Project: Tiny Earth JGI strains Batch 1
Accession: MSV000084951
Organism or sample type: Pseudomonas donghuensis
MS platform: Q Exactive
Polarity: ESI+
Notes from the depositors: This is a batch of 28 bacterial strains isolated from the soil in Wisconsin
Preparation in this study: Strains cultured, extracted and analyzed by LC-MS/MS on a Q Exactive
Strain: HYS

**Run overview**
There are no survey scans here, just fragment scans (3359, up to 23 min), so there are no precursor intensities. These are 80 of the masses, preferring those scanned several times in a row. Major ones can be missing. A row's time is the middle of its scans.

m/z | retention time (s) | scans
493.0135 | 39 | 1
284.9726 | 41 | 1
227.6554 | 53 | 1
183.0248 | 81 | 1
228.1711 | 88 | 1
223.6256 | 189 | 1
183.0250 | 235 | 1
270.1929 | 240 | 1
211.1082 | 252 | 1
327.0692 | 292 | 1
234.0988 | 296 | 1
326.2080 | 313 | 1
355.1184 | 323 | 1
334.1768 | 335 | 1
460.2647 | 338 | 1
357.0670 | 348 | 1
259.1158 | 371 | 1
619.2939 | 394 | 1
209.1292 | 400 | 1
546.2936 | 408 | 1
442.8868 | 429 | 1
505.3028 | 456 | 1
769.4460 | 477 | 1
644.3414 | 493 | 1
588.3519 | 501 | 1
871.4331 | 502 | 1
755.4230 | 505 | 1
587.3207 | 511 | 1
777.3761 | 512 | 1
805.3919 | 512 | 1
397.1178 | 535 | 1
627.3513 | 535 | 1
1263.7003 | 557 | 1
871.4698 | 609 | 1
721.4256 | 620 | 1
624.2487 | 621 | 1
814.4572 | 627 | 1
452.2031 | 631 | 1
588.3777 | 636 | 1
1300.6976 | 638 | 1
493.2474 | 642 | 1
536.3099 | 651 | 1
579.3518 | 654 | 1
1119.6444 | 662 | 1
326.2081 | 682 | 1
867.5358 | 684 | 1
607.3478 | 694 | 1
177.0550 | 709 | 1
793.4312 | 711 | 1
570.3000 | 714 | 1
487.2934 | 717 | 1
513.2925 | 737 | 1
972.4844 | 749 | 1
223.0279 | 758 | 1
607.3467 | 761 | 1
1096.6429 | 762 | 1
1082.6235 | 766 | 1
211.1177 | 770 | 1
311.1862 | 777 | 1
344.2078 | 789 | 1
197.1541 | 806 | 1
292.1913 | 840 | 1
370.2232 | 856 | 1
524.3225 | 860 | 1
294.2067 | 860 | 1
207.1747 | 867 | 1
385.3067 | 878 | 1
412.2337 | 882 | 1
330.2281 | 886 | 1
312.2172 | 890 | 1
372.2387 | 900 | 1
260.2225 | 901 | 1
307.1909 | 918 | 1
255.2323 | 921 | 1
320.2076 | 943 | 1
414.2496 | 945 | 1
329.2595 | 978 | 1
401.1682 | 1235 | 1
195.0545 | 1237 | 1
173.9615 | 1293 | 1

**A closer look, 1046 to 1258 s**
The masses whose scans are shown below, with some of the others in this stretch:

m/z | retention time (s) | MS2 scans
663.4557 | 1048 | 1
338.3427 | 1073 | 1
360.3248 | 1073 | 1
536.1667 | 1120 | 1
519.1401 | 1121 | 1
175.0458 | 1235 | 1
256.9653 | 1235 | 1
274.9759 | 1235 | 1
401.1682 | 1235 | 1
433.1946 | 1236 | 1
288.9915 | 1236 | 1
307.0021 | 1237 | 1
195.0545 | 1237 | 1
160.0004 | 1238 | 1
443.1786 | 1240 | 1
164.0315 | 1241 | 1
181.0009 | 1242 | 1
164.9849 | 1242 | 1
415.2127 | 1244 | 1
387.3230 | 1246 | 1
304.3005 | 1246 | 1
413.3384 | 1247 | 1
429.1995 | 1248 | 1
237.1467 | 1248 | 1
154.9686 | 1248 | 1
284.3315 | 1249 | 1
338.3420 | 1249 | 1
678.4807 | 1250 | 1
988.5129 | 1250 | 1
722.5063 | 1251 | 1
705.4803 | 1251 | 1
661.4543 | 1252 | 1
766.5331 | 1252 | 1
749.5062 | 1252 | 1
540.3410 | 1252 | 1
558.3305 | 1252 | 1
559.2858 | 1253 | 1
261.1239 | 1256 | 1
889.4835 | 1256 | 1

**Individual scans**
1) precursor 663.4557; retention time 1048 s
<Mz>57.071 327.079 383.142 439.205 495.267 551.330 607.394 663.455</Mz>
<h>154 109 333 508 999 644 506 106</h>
[M+H]+ of Tris(2,4-di-tert-butylphenyl)phosphate (C42H63O4P); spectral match. CC(C)(C)c1ccc(OP(=O)(Oc2ccc(C(C)(C)C)cc2C(C)(C)C)Oc2ccc(C(C)(C)C)cc2C(C)(C)C)c(C(C)(C)C)c1.
Annotated peaks: 383.142: C22H24O4P+ | 439.205: C26H32O4P+ | 495.267: C30H40O4P+ | 551.330: C34H48O4P+ | 607.394: C38H56O4P+ (C4H8 lost) | 663.455: C42H64O4P+ precursor

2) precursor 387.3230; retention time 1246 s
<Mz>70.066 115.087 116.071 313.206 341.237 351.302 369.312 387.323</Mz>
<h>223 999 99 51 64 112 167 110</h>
Likely 3-hydroxyhexadecanoyl ornithine, CCCCCCCCCCCCCC(O)CC(=O)NC(CCCN)C(=O)O or a close isomer (C21H42N2O4, [M+H]+). Likely class: Carboxylic acids and derivatives.
Annotated peaks: 70.066: C4H8N+ | 115.087: C5H11N2O+ | 116.071: C5H10NO2+ | 351.302: C21H39N2O2+ (2 H2O lost) | 369.312: C21H41N2O3+ (H2O lost) | 387.323: C21H43N2O4+ precursor
Candidates for C21H42N2O4 [M+H]+, with the chance of each: 3-hydroxyhexadecanoyl ornithine, CCCCCCCCCCCCCC(O)CC(=O)NC(CCCN)C(=O)O 28% | none of these 72%

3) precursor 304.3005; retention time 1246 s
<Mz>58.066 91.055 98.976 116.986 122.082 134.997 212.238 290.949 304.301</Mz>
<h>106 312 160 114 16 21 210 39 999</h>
Ion formula C21H38N+; adduct and structure open.
Annotated peaks: 58.066: C3H8N+ | 91.055: C7H7+ | 212.238: C14H30N+ (C7H8 lost) | 304.301: C21H38N+ precursor

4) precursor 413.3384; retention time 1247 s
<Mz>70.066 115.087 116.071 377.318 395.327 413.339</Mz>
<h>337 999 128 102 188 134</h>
Likely formula C23H44N2O4 ([M+H]+, ion C23H45N2O4+).
Annotated peaks: 70.066: C4H8N+ | 115.087: C5H11N2O+ | 116.071: C5H10NO2+ | 377.318: C23H41N2O2+ (2 H2O lost) | 395.327: C23H43N2O3+ (H2O lost) | 413.339: C23H45N2O4+ precursor

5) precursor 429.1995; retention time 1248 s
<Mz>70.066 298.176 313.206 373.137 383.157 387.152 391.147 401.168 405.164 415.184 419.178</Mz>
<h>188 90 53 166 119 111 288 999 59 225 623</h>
Losses from the precursor: C2H4 to 401.168, C3H6 to 387.152, C4H8 to 373.137. Formula: undetermined. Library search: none.

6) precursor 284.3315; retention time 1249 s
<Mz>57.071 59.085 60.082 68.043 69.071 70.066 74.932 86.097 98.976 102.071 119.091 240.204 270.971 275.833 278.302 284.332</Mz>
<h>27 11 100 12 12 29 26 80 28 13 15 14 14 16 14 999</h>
Ion formula C19H42N+; adduct and structure open.
Annotated peaks: 57.071: C4H9+ | 59.085: C4H11+ | 60.082: C3H10N+ | 69.071: C5H9+ | 86.097: C5H12N+ | 284.332: C19H42N+ precursor

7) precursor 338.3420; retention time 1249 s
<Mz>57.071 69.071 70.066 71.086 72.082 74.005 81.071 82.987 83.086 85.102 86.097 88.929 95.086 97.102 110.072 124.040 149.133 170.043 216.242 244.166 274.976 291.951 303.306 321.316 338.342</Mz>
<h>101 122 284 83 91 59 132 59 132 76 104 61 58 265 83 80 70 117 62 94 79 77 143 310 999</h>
Probably FA 22:1 amide, C22H43NO, as [M+H]+.
Annotated peaks: 57.071: C4H9+ | 69.071: C5H9+ | 70.066: C4H8N+ | 71.086: C5H11+ | 72.082: C4H10N+ | 81.071: C6H9+ | 83.086: C6H11+ | 85.102: C6H13+ | 86.097: C5H12N+ | 95.086: C7H11+ | 97.102: C7H13+ | 149.133: C11H17+ | 303.306: C22H39+ (H2O + NH3 lost) | 321.316: C22H41O+ (NH3 lost) | 338.342: C22H44NO+ precursor

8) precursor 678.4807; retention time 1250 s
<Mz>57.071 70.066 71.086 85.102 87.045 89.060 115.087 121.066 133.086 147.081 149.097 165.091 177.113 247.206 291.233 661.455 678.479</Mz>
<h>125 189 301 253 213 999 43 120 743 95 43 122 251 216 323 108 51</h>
Likely formula C35H64O11 ([M+NH4]+, ion C35H68NO11+).
Annotated peaks: 57.071: C4H9+ | 71.086: C5H11+ | 85.102: C6H13+ | 87.045: C4H7O2+ | 89.060: C4H9O2+ | 121.066: C8H9O+ | 133.086: C6H13O3+ | 147.081: C10H11O+ | 149.097: C10H13O+ | 165.091: C10H13O2+ | 177.113: C8H17O4+ | 247.206: C17H27O+ | 291.233: C19H31O2+ | 661.455: C35H65O11+ (NH3 lost) | 678.479: C35H68NO11+ precursor
Candidates for C35H64O11 [M+NH4]+, with the chance of each: CCCCCCCCCc1ccc(OCCOCCOCCOCCOCCOCCOCCOCCOCCOCCO)cc1 29% | CCCCCCC(C)(C)c1ccc(OCCOCCOCCOCCOCCOCCOCCOCCOCCOCCO)cc1 14% | CC(C)C(C)CC(C)(C)c1ccc(OCCOCCOCCOCCOCCOCCOCCOCCOCCOCCO)cc1 6% | CC(C)CCCCCCc1ccc(OCCOCCOCCOCCOCCOCCOCCOCCOCCOCCO)cc1 3% | none of these 48%

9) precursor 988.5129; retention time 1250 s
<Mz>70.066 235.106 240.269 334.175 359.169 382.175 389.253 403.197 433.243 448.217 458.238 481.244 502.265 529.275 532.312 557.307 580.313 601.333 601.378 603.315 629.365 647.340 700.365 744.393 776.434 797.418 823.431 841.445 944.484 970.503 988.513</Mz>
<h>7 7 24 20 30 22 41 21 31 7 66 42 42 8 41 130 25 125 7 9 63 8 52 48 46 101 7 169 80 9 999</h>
Best ion formula, uncertain: C48H71N9NaO12+.
Annotated peaks: 70.066: C4H8N+ | 240.269: C16H34N+ | 797.418: C37H58N8NaO10+ | 841.445: C39H62N8NaO11+ | 970.503: C48H69N9NaO11+ (H2O lost) | 988.513: C48H71N9NaO12+ precursor

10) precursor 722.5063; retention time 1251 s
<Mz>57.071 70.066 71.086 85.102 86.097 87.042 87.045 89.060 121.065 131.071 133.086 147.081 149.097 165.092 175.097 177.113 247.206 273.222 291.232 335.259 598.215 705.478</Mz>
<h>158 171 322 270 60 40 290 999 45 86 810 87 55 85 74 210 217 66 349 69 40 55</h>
Tentatively CCCCCCCCCc1ccc(OCCOCCOCCOCCOCCOCCOCCOCCOCCOCCOCCO)cc1 or a related isomer (C37H68O12, [M+NH4]+). Likely class: Phenol ethers.
Annotated peaks: 57.071: C4H9+ | 71.086: C5H11+ | 85.102: C6H13+ | 87.045: C4H7O2+ | 89.060: C4H9O2+ | 121.065: C8H9O+ | 131.071: C6H11O3+ | 133.086: C6H13O3+ | 147.081: C10H11O+ | 149.097: C10H13O+ | 165.092: C10H13O2+ | 175.097: C8H15O4+ | 177.113: C8H17O4+ | 247.206: C17H27O+ | 273.222: C19H29O+ | 291.232: C19H31O2+ | 335.259: C21H35O3+
Candidates for C37H68O12 [M+NH4]+, with the chance of each: CCCCCCCCCc1ccc(OCCOCCOCCOCCOCCOCCOCCOCCOCCOCCOCCO)cc1 20% | CCCCCCC(C)(C)c1ccc(OCCOCCOCCOCCOCCOCCOCCOCCOCCOCCOCCO)cc1 11% | CCC(C)CCC(CC)c1ccc(OCCOCCOCCOCCOCCOCCOCCOCCOCCOCCOCCO)cc1 6% | none of these 63%

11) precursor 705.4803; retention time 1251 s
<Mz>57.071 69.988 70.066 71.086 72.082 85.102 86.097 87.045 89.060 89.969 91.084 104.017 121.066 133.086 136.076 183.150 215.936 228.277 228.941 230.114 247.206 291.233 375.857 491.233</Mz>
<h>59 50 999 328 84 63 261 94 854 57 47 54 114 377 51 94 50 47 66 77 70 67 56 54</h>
Comes out with scan 10, and the two masses fit one molecule, C37H68O12, as [M+NH4]+ there and [M+H]+ here. Going by this scan only: Fragments with one fitting formula: 136.076 C8H10NO+, 133.086 C6H13O3+, 121.066 C8H9O+, 89.060 C4H9O2+, 87.045 C4H7O2+, 86.097 C5H12N+, 85.102 C6H13+. Often a marker: 133.086 (polyethylene glycol unit), 89.060 (polyethylene glycol unit), 86.097 (leucine or isoleucine immonium); isomers are possible. Formula: undetermined. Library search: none.

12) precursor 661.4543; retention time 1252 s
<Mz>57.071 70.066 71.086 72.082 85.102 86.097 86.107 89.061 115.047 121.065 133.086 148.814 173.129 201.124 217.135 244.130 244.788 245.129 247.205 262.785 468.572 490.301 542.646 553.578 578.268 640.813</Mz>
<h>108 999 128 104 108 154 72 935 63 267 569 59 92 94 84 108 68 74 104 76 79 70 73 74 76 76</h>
Appears at about the same time as scan 8, and together they fit one molecule, C35H64O11, as [M+NH4]+ there and [M+H]+ here. From this scan alone: Fragments with one fitting formula: 173.129 C8H17N2O2+, 133.086 C6H13O3+, 121.065 C8H9O+, 86.097 C5H12N+. Often a marker: 133.086 (polyethylene glycol unit), 86.097 (leucine or isoleucine immonium); isomers are possible. Formula: undetermined. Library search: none.

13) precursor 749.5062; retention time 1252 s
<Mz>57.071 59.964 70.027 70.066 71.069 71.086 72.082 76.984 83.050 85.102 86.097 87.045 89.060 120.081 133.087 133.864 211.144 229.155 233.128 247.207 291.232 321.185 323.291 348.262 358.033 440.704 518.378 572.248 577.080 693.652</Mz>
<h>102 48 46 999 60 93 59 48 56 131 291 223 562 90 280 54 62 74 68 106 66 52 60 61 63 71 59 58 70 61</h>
Fragments with one fitting formula: 133.087 C6H13O3+, 120.081 C8H10N+, 89.060 C4H9O2+, 87.045 C4H7O2+, 83.050 C5H7O+. Often a marker: 133.087 (polyethylene glycol unit), 89.060 (polyethylene glycol unit); isomers are possible. Formula: undetermined. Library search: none.

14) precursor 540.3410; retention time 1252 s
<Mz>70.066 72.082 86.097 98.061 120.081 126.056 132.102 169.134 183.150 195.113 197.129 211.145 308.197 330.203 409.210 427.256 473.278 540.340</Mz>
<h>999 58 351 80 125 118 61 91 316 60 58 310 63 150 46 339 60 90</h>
Tentatively CCC(C)C(N)C(=O)N1CCCC1C(=O)N1CCCC1C(=O)NC(CC(C)C)C(=O)NC(C(=O)O)C(C)O or a related isomer (C26H45N5O7, [M+H]+).
Annotated peaks: 70.066: C4H8N+ | 72.082: C4H10N+ | 86.097: C5H12N+ | 98.061: C5H8NO+ | 120.081: C8H10N+ | 126.056: C6H8NO2+ | 132.102: C6H14NO2+ | 169.134: C9H17N2O+ | 183.150: C10H19N2O+ | 195.113: C10H15N2O2+ | 197.129: C10H17N2O2+ | 211.145: C11H19N2O2+ | 308.197: C16H26N3O3+ | 330.203: C15H28N3O5+ | 409.210: C19H29N4O6+ | 427.256: C20H35N4O6+ | 473.278: C25H37N4O5+ | 540.340: C26H46N5O7+ precursor
Candidates for C26H45N5O7 [M+H]+, with the chance of each: CCC(C)C(N)C(=O)N1CCCC1C(=O)N1CCCC1C(=O)NC(CC(C)C)C(=O)NC(C(=O)O)C(C)O 28% | CCC(C)C(N)C(=O)N1CCCC1C(=O)N1CCCC1C(=O)NC(C(=O)NC(C(=O)O)C(C)O)C(C)CC (in silico) 3% | CC(C)CC(N)C(=O)N1CCCC1C(=O)N1CCCC1C(=O)NC(CC(C)C)C(=O)NC(C(=O)O)C(C)O (in silico) 3% | none of these 66%

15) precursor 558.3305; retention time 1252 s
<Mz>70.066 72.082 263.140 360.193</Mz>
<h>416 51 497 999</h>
Tentatively CC(C)C(N)C(=O)NC(C(=O)N1CCCC1C(=O)N1CCCC1C(=O)NC(Cc1ccccc1)C(=O)O)C(C)C or a related isomer (C29H43N5O6, [M+H]+).
Annotated peaks: 70.066: C4H8N+ | 72.082: C4H10N+ | 263.140: C14H19N2O3+ | 360.193: C19H26N3O4+
Candidates for C29H43N5O6 [M+H]+, with the chance of each: CC(C)C(N)C(=O)NC(C(=O)N1CCCC1C(=O)N1CCCC1C(=O)NC(Cc1ccccc1)C(=O)O)C(C)C 46% | none of these 54%

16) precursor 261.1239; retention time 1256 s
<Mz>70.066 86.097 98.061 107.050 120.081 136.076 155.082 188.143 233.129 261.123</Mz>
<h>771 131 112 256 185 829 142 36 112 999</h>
Ion formula C14H17N2O3+; adduct and structure open.
Annotated peaks: 70.066: C4H8N+ | 86.097: C5H12N+ | 98.061: C5H8NO+ | 107.050: C7H7O+ | 120.081: C8H10N+ | 136.076: C8H10NO+ | 155.082: C7H11N2O2+ | 233.129: C13H17N2O2+ (CO lost) | 261.123: C14H17N2O3+ precursor

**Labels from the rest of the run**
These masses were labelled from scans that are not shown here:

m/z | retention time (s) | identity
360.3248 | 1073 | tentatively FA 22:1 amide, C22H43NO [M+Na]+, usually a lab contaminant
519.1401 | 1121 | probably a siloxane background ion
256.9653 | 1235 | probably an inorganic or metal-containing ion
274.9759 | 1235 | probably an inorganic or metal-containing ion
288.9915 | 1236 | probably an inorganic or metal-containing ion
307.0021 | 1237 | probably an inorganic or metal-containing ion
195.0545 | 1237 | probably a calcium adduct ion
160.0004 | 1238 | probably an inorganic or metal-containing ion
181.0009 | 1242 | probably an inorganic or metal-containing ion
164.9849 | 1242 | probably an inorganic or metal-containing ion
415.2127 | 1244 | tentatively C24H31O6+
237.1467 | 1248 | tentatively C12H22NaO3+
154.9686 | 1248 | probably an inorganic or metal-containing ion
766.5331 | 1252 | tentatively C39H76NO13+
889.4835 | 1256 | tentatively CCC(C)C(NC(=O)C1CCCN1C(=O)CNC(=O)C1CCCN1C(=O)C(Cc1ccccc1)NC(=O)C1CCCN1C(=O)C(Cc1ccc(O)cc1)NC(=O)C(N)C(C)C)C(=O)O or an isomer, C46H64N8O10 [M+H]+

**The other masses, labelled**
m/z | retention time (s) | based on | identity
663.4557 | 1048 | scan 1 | putatively Tris(2,4-di-tert-butylphenyl)phosphate, C42H63O4P [M+H]+, usually a lab contaminant
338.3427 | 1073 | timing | probably [M+H]+ of the molecule that gives 360.3248 (tentatively FA 22:1 amide), usually a lab contaminant
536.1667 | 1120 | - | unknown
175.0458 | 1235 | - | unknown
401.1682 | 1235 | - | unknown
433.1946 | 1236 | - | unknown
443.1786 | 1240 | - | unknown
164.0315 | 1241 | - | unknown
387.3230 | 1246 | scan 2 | likely 3-hydroxyhexadecanoyl ornithine or an isomer, C21H42N2O4 [M+H]+
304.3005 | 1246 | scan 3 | C21H38N+
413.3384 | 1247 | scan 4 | probably C23H44N2O4 [M+H]+
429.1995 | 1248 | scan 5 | unknown
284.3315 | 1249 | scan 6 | C19H42N+
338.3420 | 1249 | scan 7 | likely FA 22:1 amide, C22H43NO [M+H]+, usually a lab contaminant
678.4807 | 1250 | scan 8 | probably C35H64O11 [M+NH4]+
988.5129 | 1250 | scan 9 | tentatively C48H71N9NaO12+
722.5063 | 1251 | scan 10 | tentatively CCCCCCCCCc1ccc(OCCOCCOCCOCCOCCOCCOCCOCCOCCOCCOCCO)cc1 or an isomer, C37H68O12 [M+NH4]+, usually a lab contaminant
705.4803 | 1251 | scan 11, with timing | probably [M+H]+ of the molecule that gives 722.5063 (C37H68O12), usually a lab contaminant
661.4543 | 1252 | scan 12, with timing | probably [M+H]+ of the molecule that gives 678.4807 (C35H64O11)
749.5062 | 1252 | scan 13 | unknown
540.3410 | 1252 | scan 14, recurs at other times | tentatively CCC(C)C(N)C(=O)N1CCCC1C(=O)N1CCCC1C(=O)NC(CC(C)C)C(=O)NC(C(=O)O)C(C)O or an isomer, C26H45N5O7 [M+H]+ (perhaps background, or a peak's tail)
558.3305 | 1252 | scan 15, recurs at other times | tentatively CC(C)C(N)C(=O)NC(C(=O)N1CCCC1C(=O)N1CCCC1C(=O)NC(Cc1ccccc1)C(=O)O)C(C)C or an isomer, C29H43N5O6 [M+H]+ (perhaps background, or a peak's tail)
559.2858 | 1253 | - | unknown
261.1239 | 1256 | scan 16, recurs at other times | C14H17N2O3+ (perhaps background, or a peak's tail)

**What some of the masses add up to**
- At 1073 s, 2 masses probably come from one molecule, tentatively FA 22:1 amide (C22H43NO), usually a lab contaminant: 360.3248 [M+Na]+ and 338.3427 [M+H]+.
- At 1250 s, 2 masses probably come from one molecule, C35H64O11: 678.4807 [M+NH4]+ and 661.4543 [M+H]+.
- At 1251 s, 2 masses probably come from one molecule, tentatively CCCCCCCCCc1ccc(OCCOCCOCCOCCOCCOCCOCCOCCOCCOCCOCCO)cc1 or an isomer (C37H68O12), usually a lab contaminant: 722.5063 [M+NH4]+ and 705.4803 [M+H]+.